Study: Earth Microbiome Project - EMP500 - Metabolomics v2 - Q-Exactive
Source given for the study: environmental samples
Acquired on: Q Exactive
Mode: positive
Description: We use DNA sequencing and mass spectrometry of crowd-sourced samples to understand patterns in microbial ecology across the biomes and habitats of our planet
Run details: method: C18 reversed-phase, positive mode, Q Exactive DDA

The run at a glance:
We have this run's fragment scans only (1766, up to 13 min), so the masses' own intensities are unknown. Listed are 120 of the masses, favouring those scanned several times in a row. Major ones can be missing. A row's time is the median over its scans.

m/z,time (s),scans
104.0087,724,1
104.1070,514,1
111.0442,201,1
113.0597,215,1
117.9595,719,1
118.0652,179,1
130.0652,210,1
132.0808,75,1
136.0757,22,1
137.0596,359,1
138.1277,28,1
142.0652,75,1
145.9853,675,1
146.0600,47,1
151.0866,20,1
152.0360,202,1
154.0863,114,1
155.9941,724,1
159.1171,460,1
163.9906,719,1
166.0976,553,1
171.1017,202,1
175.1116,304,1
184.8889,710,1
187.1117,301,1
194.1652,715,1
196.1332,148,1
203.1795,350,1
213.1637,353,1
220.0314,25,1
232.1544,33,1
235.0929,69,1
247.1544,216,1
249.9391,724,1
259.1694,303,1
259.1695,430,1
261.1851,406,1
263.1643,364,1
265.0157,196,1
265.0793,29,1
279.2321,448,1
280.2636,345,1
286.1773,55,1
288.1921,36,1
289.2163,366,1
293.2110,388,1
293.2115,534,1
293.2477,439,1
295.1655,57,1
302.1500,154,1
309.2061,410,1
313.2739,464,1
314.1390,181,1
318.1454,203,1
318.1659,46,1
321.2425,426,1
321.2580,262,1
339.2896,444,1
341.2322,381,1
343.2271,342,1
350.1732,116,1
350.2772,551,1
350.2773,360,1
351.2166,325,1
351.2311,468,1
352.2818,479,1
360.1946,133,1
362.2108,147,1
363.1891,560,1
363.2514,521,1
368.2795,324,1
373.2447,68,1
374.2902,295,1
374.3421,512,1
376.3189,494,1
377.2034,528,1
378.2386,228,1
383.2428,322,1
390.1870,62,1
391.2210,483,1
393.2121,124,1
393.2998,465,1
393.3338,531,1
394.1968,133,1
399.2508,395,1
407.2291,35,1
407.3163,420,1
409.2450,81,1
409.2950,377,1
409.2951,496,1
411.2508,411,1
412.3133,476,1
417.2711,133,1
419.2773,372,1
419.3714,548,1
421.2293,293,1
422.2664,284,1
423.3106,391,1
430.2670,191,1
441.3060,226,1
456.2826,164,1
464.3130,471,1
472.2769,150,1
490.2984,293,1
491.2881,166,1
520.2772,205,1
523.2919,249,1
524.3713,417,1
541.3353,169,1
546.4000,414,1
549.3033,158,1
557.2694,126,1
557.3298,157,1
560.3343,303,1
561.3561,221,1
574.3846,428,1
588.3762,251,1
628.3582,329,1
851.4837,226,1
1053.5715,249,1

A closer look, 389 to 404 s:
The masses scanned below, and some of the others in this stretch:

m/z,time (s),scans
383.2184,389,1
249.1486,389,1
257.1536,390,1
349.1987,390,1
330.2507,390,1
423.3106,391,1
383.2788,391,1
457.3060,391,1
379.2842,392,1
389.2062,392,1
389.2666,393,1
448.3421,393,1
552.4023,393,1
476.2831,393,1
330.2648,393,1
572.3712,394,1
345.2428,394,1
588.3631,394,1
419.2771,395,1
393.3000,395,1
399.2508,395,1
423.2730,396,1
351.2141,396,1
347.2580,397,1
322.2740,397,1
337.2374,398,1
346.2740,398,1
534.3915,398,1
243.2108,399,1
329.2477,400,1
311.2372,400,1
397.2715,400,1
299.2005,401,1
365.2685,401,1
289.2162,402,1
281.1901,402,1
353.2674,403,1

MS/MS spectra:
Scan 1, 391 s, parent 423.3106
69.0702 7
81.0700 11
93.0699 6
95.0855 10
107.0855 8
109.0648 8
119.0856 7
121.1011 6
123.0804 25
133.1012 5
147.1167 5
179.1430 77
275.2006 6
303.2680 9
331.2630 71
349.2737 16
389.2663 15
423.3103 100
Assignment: Ion formula C25H43O5+; adduct and structure open.
Fragment ions:
  69.0702 C5H9+
  81.0700 C6H9+
  93.0699 C7H9+
  95.0855 C7H11+
  107.0855 C8H11+
  109.0648 C7H9O+
  119.0856 C9H11+
  121.1011 C9H13+
  123.0804 C8H11O+
  133.1012 C10H13+
  147.1167 C11H15+
  179.1430 C12H19O+
  275.2006 C18H27O2+
  303.2680 C21H35O+
  331.2630 C22H35O2+
  349.2737 C22H37O3+
  423.3103 C25H43O5+ precursor

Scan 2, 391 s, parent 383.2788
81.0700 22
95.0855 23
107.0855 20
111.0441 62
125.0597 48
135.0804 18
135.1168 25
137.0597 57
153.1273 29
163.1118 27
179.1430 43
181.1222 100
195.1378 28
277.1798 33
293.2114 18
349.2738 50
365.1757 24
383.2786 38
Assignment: Ion formula C22H39O5+; adduct and structure open.
Fragment ions:
  81.0700 C6H9+
  95.0855 C7H11+
  107.0855 C8H11+
  111.0441 C6H7O2+
  125.0597 C7H9O2+
  135.0804 C9H11O+
  135.1168 C10H15+
  137.0597 C8H9O2+
  153.1273 C10H17O+
  163.1118 C11H15O+
  179.1430 C12H19O+
  181.1222 C11H17O2+
  195.1378 C12H19O2+
  293.2114 C18H29O3+
  383.2786 C22H39O5+ precursor

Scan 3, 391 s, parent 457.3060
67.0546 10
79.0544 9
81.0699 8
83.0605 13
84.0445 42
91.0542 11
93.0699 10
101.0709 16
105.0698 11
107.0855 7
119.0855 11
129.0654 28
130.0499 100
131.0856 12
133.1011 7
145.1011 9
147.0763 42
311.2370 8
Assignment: C27H41N2O4+; most likely C27H40N2O4 as [M+H]+. No structure assigned. Likely class: Carboxylic acids and derivatives.
Fragment ions:
  67.0546 C5H7+
  79.0544 C6H7+
  81.0699 C6H9+
  83.0605 C4H7N2+
  84.0445 C4H6NO+
  91.0542 C7H7+
  93.0699 C7H9+
  101.0709 C4H9N2O+
  105.0698 C8H9+
  107.0855 C8H11+
  119.0855 C9H11+
  129.0654 C5H9N2O2+
  130.0499 C5H8NO3+
  131.0856 C10H11+
  133.1011 C10H13+
  145.1011 C11H13+
  147.0763 C5H11N2O3+
  311.2370 C22H31O+

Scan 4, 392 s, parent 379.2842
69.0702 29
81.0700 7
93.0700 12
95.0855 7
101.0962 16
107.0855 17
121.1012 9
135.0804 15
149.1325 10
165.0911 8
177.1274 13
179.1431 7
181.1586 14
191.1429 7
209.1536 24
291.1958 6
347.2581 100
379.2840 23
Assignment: Ion formula C23H39O4+; adduct and structure open.
Fragment ions:
  69.0702 C5H9+
  81.0700 C6H9+
  93.0700 C7H9+
  95.0855 C7H11+
  101.0962 C6H13O+
  107.0855 C8H11+
  121.1012 C9H13+
  135.0804 C9H11O+
  149.1325 C11H17+
  165.0911 C10H13O2+
  177.1274 C12H17O+
  179.1431 C12H19O+
  181.1586 C12H21O+
  191.1429 C13H19O+
  209.1536 C13H21O2+
  291.1958 C18H27O3+
  347.2581 C22H35O3+
  379.2840 C23H39O4+ precursor

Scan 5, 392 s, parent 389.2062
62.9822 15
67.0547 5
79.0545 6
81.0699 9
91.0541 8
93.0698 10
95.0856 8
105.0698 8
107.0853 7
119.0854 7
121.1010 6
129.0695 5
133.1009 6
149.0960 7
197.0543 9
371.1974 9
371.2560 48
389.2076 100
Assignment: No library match. No confident formula. Fragments with one fitting formula: 149.0960 C10H13O+, 133.1009 C10H13+, 129.0695 C10H9+, 121.1010 C9H13+, 119.0854 C9H11+, 107.0853 C8H11+, 105.0698 C8H9+, 95.0856 C7H11+, 93.0698 C7H9+, 91.0541 C7H7+, 81.0699 C6H9+, 79.0545 C6H7+, 67.0547 C5H7+. Commonly read as 91.0541 (benzyl or tropylium), though other structures fit.

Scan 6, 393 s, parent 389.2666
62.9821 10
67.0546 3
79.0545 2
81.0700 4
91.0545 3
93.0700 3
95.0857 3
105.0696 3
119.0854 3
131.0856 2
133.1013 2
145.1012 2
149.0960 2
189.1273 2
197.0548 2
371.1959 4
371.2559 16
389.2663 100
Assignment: Tentative composition C22H38NaO4+.
Fragment ions:
  67.0546 C5H7+
  79.0545 C6H7+
  81.0700 C6H9+
  91.0545 C7H7+
  93.0700 C7H9+
  95.0857 C7H11+
  105.0696 C8H9+
  119.0854 C9H11+
  131.0856 C10H11+
  133.1013 C10H13+
  145.1012 C11H13+
  149.0960 C10H13O+
  189.1273 C13H17O+
  371.2559 C22H36NaO3+
  389.2663 C22H38NaO4+ precursor

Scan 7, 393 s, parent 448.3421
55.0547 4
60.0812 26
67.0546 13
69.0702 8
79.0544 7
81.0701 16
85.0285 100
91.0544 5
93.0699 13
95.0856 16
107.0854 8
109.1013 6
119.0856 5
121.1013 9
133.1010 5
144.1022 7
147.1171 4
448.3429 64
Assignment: [M+H]+ of CAR 20:4, C27H45NO4; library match, given at the level the spectrum supports. The chain is known only by its carbons and double bonds. Class: acylcarnitine.
Fragment ions:
  55.0547 C4H7+
  60.0812 C3H10N+
  67.0546 C5H7+
  69.0702 C5H9+
  79.0544 C6H7+
  81.0701 C6H9+
  85.0285 C4H5O2+
  91.0544 C7H7+
  93.0699 C7H9+
  95.0856 C7H11+
  107.0854 C8H11+
  109.1013 C8H13+
  119.0856 C9H11+
  121.1013 C9H13+
  133.1010 C10H13+
  144.1022 C7H14NO2+
  147.1171 C11H15+
  448.3429 C27H46NO4+ precursor

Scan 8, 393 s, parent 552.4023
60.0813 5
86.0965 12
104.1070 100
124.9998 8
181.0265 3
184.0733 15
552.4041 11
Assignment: Tentative composition C28H59NO7P+. This ion alone may not settle the call.
Fragment ions:
  60.0813 C3H10N+
  86.0965 C5H12N+
  104.1070 C5H14NO+
  124.9998 C2H6O4P+
  184.0733 C5H15NO4P+
  552.4041 C28H59NO7P+ precursor

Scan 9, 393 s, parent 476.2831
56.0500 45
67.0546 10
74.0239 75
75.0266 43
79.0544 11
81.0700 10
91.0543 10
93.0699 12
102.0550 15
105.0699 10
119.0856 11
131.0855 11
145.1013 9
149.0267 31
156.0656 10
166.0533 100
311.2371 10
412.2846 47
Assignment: C27H42NO4S+; most likely C27H41NO4S as [M+H]+. No structure assigned. Likely class: Carboxylic acids and derivatives.
Fragment ions:
  56.0500 C3H6N+
  67.0546 C5H7+
  74.0239 C2H4NO2+
  75.0266 C3H7S+
  79.0544 C6H7+
  81.0700 C6H9+
  91.0543 C7H7+
  93.0699 C7H9+
  102.0550 C4H8NO2+
  105.0699 C8H9+
  119.0856 C9H11+
  131.0855 C10H11+
  145.1013 C11H13+
  149.0267 C5H9O3S+
  156.0656 C7H10NO3+
  166.0533 C5H12NO3S+
  311.2371 C22H31O+
  412.2846 C26H38NO3+

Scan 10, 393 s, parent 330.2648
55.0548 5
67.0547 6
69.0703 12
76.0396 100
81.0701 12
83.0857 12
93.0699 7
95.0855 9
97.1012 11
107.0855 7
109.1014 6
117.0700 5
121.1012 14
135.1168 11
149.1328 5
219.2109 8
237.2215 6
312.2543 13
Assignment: Neutral formula C18H35NO4 ([M+H]+); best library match 3-hydroxyhexadecanoyl glycine, SMILES CCCCCCCCCCCCCC(O)CC(=O)NCC(=O)O. Branching and double-bond position are not determined by this spectrum.
Fragment ions:
  55.0548 C4H7+
  67.0547 C5H7+
  69.0703 C5H9+
  76.0396 C2H6NO2+
  81.0701 C6H9+
  83.0857 C6H11+
  93.0699 C7H9+
  95.0855 C7H11+
  97.1012 C7H13+
  107.0855 C8H11+
  109.1014 C8H13+
  121.1012 C9H13+
  135.1168 C10H15+
  149.1328 C11H17+
  219.2109 C16H27+
  237.2215 C16H29O+
  312.2543 C18H34NO3+

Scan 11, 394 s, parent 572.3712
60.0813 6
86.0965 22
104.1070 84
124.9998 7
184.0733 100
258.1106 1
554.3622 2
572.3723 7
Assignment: Level 3: LPC 22:4 | C30H54NO7P | [M+H]+. The chain is known only by its carbons and double bonds.
Fragment ions:
  60.0813 C3H10N+
  86.0965 C5H12N+
  104.1070 C5H14NO+
  124.9998 C2H6O4P+
  184.0733 C5H15NO4P+
  572.3723 C30H55NO7P+ precursor

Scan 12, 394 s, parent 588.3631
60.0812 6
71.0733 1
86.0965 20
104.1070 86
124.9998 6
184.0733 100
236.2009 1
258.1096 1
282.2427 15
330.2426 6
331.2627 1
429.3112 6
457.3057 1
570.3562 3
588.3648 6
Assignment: Tentative composition C28H56NNaO8P+. This ion alone may not settle the call.
Fragment ions:
  60.0812 C3H10N+
  86.0965 C5H12N+
  104.1070 C5H14NO+
  282.2427 C17H32NO2+
  429.3112 C22H47NaO4P+
  588.3648 C28H56NNaO8P+ precursor

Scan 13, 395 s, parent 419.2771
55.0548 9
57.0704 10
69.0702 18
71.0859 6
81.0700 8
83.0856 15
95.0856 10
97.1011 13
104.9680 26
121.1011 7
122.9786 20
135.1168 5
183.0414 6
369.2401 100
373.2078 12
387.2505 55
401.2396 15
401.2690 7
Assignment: C23H40NaO5+; most likely C23H40O5 as [M+Na]+. No structure assigned. Likely class: Fatty Acyls. This scan alone may not settle the call.
Fragment ions:
  55.0548 C4H7+
  57.0704 C4H9+
  69.0702 C5H9+
  71.0859 C5H11+
  81.0700 C6H9+
  83.0856 C6H11+
  95.0856 C7H11+
  97.1011 C7H13+
  121.1011 C9H13+
  135.1168 C10H15+
  387.2505 C22H36NaO4+

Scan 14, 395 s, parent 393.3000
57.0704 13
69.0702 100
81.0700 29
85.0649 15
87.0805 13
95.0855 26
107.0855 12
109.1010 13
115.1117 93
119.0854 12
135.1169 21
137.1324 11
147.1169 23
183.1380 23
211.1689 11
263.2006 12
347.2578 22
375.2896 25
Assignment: Ion formula C24H41O4+; adduct and structure open.
Fragment ions:
  57.0704 C4H9+
  69.0702 C5H9+
  81.0700 C6H9+
  85.0649 C5H9O+
  87.0805 C5H11O+
  95.0855 C7H11+
  107.0855 C8H11+
  109.1010 C8H13+
  115.1117 C7H15O+
  119.0854 C9H11+
  135.1169 C10H15+
  137.1324 C10H17+
  147.1169 C11H15+
  183.1380 C11H19O2+
  211.1689 C13H23O2+
  263.2006 C17H27O2+
  347.2578 C22H35O3+
  375.2896 C24H39O3+

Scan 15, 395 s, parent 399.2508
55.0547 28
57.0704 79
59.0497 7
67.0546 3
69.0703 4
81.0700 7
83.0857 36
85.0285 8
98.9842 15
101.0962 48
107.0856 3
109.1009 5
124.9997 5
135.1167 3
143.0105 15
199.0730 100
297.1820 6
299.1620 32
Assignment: [M+H]+ of C18H39O7P: Tri(butoxyethyl)phosphate, CCCCOCCOP(=O)(OCCOCCCC)OCCOCCCC. Likely class: Organic phosphoric acids and derivatives.
Possible structures for C18H39O7P [M+H]+ (probability):
  Tri(butoxyethyl)phosphate, CCCCOCCOP(=O)(OCCOCCCC)OCCOCCCC (96%)
  something else (4%)
Fragment ions:
  55.0547 C4H7+
  57.0704 C4H9+ from *CCCC
  59.0497 C3H7O+
  81.0700 C6H9+
  83.0857 C6H11+
  85.0285 C4H5O2+
  98.9842 H4O4P+
  101.0962 C6H13O+ from *CCOCCCC
  109.1009 C8H13+
  124.9997 C2H6O4P+
  143.0105 C2H8O5P+
  199.0730 C6H16O5P+
  297.1820 C13H30O5P+
  299.1620 C12H28O6P+ from *OP(=O)(OCCOCCCC)OCCOCCCC

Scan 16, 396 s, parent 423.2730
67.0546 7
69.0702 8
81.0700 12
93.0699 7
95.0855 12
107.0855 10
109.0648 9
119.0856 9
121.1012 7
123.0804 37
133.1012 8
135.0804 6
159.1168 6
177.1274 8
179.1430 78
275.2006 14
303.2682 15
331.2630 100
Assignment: Ion formula C24H39O6+; adduct and structure open.
Fragment ions:
  67.0546 C5H7+
  69.0702 C5H9+
  81.0700 C6H9+
  93.0699 C7H9+
  95.0855 C7H11+
  107.0855 C8H11+
  109.0648 C7H9O+
  119.0856 C9H11+
  121.1012 C9H13+
  123.0804 C8H11O+
  133.1012 C10H13+
  135.0804 C9H11O+
  159.1168 C12H15+
  177.1274 C12H17O+
  179.1430 C12H19O+
  275.2006 C18H27O2+
  303.2682 C21H35O+
  331.2630 C22H35O2+

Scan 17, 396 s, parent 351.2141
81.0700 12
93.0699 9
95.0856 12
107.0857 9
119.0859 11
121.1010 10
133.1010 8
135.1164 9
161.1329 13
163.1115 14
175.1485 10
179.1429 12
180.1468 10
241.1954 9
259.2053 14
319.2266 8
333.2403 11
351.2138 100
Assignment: Tentative composition C18H32NaO5+. This ion alone may not settle the call.
Fragment ions:
  81.0700 C6H9+
  93.0699 C7H9+
  95.0856 C7H11+
  107.0857 C8H11+
  119.0859 C9H11+
  121.1010 C9H13+
  133.1010 C10H13+
  135.1164 C10H15+
  161.1329 C12H17+
  163.1115 C11H15O+
  175.1485 C13H19+
  179.1429 C12H19O+
  259.2053 C18H27O+
  351.2138 C18H32NaO5+ precursor

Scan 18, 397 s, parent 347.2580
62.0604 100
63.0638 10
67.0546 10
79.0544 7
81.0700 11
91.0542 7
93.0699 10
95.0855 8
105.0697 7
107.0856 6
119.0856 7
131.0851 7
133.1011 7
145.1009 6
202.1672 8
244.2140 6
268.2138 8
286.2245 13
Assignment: Tentative composition C22H35O3+. Some main peaks are unassigned, so the spectrum may be mixed.

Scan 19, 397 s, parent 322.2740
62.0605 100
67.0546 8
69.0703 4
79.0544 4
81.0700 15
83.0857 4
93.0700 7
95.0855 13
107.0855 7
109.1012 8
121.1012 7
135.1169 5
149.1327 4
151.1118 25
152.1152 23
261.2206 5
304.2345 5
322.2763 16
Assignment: Tentatively the lipid NAE 18:3 (C20H35NO2, [M+H]+).
Fragment ions:
  62.0605 C2H8NO+
  67.0546 C5H7+
  69.0703 C5H9+
  79.0544 C6H7+
  81.0700 C6H9+
  93.0700 C7H9+
  95.0855 C7H11+
  107.0855 C8H11+
  109.1012 C8H13+
  121.1012 C9H13+
  135.1169 C10H15+
  151.1118 C10H15O+
  261.2206 C18H29O+
  322.2763 C20H36NO2+ precursor

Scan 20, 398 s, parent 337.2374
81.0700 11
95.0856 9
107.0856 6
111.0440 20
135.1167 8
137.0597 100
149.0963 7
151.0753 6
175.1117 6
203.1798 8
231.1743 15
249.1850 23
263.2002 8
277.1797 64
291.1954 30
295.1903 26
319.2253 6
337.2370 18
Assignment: Ion formula C20H33O4+; adduct and structure open.
Fragment ions:
  81.0700 C6H9+
  95.0856 C7H11+
  107.0856 C8H11+
  111.0440 C6H7O2+
  135.1167 C10H15+
  137.0597 C8H9O2+
  149.0963 C10H13O+
  151.0753 C9H11O2+
  175.1117 C12H15O+
  203.1798 C15H23+
  231.1743 C16H23O+
  249.1850 C16H25O2+
  263.2002 C17H27O2+
  277.1797 C17H25O3+
  291.1954 C18H27O3+
  295.1903 C17H27O4+
  337.2370 C20H33O4+ precursor

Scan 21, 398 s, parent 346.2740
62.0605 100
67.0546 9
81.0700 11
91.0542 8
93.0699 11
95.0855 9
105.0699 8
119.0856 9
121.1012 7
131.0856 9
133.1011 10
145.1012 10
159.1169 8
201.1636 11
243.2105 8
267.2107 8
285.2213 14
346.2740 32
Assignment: Fragments are those of a N-acylethanolamine. Mass fits NAE 20:5, C22H35NO2, as [M+H]+.
Fragment ions:
  62.0605 C2H8NO+
  67.0546 C5H7+
  81.0700 C6H9+
  91.0542 C7H7+
  93.0699 C7H9+
  95.0855 C7H11+
  105.0699 C8H9+
  119.0856 C9H11+
  121.1012 C9H13+
  131.0856 C10H11+
  133.1011 C10H13+
  145.1012 C11H13+
  159.1169 C12H15+
  201.1636 C15H21+
  243.2105 C18H27+
  267.2107 C20H27+
  285.2213 C20H29O+
  346.2740 C22H36NO2+ precursor

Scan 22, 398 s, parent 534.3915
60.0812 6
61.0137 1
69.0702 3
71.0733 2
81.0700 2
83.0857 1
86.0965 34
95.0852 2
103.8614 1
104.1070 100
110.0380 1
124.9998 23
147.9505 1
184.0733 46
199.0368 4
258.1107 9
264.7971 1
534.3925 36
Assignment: C28H57NO6P+; most likely C28H56NO6P as [M+H]+. No structure assigned. Likely class: Glycerophospholipids.
Fragment ions:
  60.0812 C3H10N+
  86.0965 C5H12N+
  104.1070 C5H14NO+
  124.9998 C2H6O4P+
  184.0733 C5H15NO4P+
  199.0368 C5H12O6P+
  258.1107 C8H21NO6P+
  534.3925 C28H57NO6P+ precursor

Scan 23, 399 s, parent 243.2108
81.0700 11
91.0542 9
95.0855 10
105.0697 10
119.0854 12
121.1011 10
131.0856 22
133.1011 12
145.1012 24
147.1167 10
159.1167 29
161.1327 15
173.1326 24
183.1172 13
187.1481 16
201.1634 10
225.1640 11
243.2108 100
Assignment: Ion formula C18H27+; adduct and structure open.
Possible structures for C18H28O [M+H-H2O]+ (probability):
  CCC=CCC=CCC=CC=CC(O)CC=CCC (in silico) (4%)
  CCC=CCC=CC=CC(O)CC=CCC=CCC (in silico) (3%)
  CCC=CCC=CCC=CCC=CC=CC(O)CC (in silico) (3%)
  something else (90%)
Fragment ions:
  81.0700 C6H9+
  91.0542 C7H7+
  95.0855 C7H11+
  105.0697 C8H9+
  119.0854 C9H11+
  121.1011 C9H13+
  131.0856 C10H11+
  133.1011 C10H13+
  145.1012 C11H13+
  147.1167 C11H15+
  159.1167 C12H15+
  161.1327 C12H17+
  173.1326 C13H17+
  187.1481 C14H19+
  201.1634 C15H21+
  243.2108 C18H27+ precursor

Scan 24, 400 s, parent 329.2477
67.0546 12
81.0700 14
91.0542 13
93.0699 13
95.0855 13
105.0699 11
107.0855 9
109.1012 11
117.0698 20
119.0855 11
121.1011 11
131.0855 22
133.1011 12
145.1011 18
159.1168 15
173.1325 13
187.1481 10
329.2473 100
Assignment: Ion formula C22H33O2+; adduct and structure open.
Fragment ions:
  67.0546 C5H7+
  81.0700 C6H9+
  91.0542 C7H7+
  93.0699 C7H9+
  95.0855 C7H11+
  105.0699 C8H9+
  107.0855 C8H11+
  109.1012 C8H13+
  117.0698 C9H9+
  119.0855 C9H11+
  121.1011 C9H13+
  131.0855 C10H11+
  133.1011 C10H13+
  145.1011 C11H13+
  159.1168 C12H15+
  173.1325 C13H17+
  187.1481 C14H19+
  329.2473 C22H33O2+ precursor

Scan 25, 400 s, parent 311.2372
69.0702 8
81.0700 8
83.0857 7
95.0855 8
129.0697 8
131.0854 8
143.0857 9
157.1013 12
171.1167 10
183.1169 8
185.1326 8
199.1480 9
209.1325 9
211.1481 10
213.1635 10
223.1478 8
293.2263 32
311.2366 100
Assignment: Ion formula C22H31O+; adduct and structure open.
Fragment ions:
  69.0702 C5H9+
  81.0700 C6H9+
  83.0857 C6H11+
  95.0855 C7H11+
  129.0697 C10H9+
  131.0854 C10H11+
  143.0857 C11H11+
  157.1013 C12H13+
  171.1167 C13H15+
  183.1169 C14H15+
  185.1326 C14H17+
  199.1480 C15H19+
  209.1325 C16H17+
  211.1481 C16H19+
  213.1635 C16H21+
  223.1478 C17H19+
  293.2263 C22H29+
  311.2366 C22H31O+ precursor

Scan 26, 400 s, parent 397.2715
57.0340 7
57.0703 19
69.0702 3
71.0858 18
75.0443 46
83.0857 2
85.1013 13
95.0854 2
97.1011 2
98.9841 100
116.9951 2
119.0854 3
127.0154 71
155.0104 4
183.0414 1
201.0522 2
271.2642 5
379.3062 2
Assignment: Likely the lipid LPA O-16:0 (C19H41O6P, [M+H]+).
Fragment ions:
  57.0340 C3H5O+
  57.0703 C4H9+
  71.0858 C5H11+
  75.0443 C3H7O2+
  85.1013 C6H13+
  98.9841 H4O4P+
  127.0154 C2H8O4P+

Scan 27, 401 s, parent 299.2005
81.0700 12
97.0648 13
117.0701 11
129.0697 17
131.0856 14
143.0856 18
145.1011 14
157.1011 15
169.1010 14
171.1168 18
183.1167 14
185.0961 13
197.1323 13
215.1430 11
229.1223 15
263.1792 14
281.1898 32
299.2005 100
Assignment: Ion formula C20H27O2+; adduct and structure open.
Fragment ions:
  81.0700 C6H9+
  97.0648 C6H9O+
  117.0701 C9H9+
  129.0697 C10H9+
  131.0856 C10H11+
  143.0856 C11H11+
  145.1011 C11H13+
  157.1011 C12H13+
  169.1010 C13H13+
  171.1168 C13H15+
  183.1167 C14H15+
  185.0961 C13H13O+
  197.1323 C15H17+
  215.1430 C15H19O+
  229.1223 C15H17O2+
  263.1792 C20H23+
  281.1898 C20H25O+
  299.2005 C20H27O2+ precursor

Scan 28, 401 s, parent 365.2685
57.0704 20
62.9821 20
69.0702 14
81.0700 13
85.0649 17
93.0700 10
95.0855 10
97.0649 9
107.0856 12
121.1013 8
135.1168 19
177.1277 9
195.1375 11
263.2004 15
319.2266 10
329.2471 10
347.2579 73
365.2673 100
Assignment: Ion formula C22H37O4+; adduct and structure open.
Fragment ions:
  57.0704 C4H9+
  69.0702 C5H9+
  81.0700 C6H9+
  85.0649 C5H9O+
  93.0700 C7H9+
  95.0855 C7H11+
  97.0649 C6H9O+
  107.0856 C8H11+
  121.1013 C9H13+
  135.1168 C10H15+
  177.1277 C12H17O+
  195.1375 C12H19O2+
  263.2004 C17H27O2+
  319.2266 C20H31O3+
  329.2471 C22H33O2+
  347.2579 C22H35O3+
  365.2673 C22H37O4+ precursor

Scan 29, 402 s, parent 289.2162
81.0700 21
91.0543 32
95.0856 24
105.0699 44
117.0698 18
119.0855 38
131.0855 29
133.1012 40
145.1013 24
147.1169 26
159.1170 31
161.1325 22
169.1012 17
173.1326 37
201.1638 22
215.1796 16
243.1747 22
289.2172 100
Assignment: Ion formula C19H29O2+; adduct and structure open.
Fragment ions:
  81.0700 C6H9+
  91.0543 C7H7+
  95.0856 C7H11+
  105.0699 C8H9+
  117.0698 C9H9+
  119.0855 C9H11+
  131.0855 C10H11+
  133.1012 C10H13+
  145.1013 C11H13+
  147.1169 C11H15+
  159.1170 C12H15+
  161.1325 C12H17+
  173.1326 C13H17+
  201.1638 C15H21+
  215.1796 C16H23+
  243.1747 C17H23O+
  289.2172 C19H29O2+ precursor

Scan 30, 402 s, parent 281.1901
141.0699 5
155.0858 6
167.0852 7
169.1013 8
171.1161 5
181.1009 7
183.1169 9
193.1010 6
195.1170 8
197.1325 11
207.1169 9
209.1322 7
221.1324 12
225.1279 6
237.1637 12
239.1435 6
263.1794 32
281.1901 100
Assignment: Ion formula C20H25O+; adduct and structure open.
Fragment ions:
  141.0699 C11H9+
  155.0858 C12H11+
  167.0852 C13H11+
  169.1013 C13H13+
  171.1161 C13H15+
  181.1009 C14H13+
  183.1169 C14H15+
  193.1010 C15H13+
  195.1170 C15H15+
  197.1325 C15H17+
  207.1169 C16H15+
  209.1322 C16H17+
  221.1324 C17H17+
  225.1279 C16H17O+
  237.1637 C18H21+
  239.1435 C17H19O+
  263.1794 C20H23+
  281.1901 C20H25O+ precursor

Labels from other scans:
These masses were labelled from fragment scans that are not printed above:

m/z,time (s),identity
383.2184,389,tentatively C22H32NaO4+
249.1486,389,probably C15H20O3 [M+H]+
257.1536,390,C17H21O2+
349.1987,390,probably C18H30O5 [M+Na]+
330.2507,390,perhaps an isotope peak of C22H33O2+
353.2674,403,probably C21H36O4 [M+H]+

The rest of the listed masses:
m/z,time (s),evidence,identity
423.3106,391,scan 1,C25H43O5+
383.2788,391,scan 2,C22H39O5+
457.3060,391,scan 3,probably C27H40N2O4 [M+H]+
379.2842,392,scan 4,C23H39O4+
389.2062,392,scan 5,unlabelled
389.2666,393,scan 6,tentatively C22H38NaO4+
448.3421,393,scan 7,"putatively CAR 20:4, C27H45NO4 [M+H]+"
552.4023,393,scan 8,tentatively C28H59NO7P+
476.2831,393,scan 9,probably C27H41NO4S [M+H]+
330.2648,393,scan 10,"putatively 3-hydroxyhexadecanoyl glycine or an isomer, C18H35NO4 [M+H]+"
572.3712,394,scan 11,"LPC 22:4, C30H54NO7P [M+H]+"
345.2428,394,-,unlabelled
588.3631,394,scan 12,tentatively C28H56NNaO8P+
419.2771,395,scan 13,probably C23H40O5 [M+Na]+
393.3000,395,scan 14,C24H41O4+
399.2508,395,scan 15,"Tri(butoxyethyl)phosphate, C18H39O7P [M+H]+, usually a lab contaminant"
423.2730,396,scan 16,C24H39O6+
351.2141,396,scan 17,tentatively C18H32NaO5+
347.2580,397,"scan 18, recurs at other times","tentatively C22H35O3+ (the spectrum may be mixed) (perhaps background, or a peak's tail)"
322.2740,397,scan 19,"tentatively NAE 18:3, C20H35NO2 [M+H]+"
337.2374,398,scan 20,C20H33O4+
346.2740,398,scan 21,"NAE 20:5, C22H35NO2 [M+H]+"
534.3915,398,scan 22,probably C28H56NO6P [M+H]+
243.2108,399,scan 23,C18H27+
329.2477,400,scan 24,C22H33O2+
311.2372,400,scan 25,C22H31O+
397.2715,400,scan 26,"likely LPA O-16:0, C19H41O6P [M+H]+"
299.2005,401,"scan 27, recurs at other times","C20H27O2+ (perhaps background, or a peak's tail)"
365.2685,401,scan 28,C22H37O4+
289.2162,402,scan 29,C19H29O2+
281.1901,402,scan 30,C20H25O+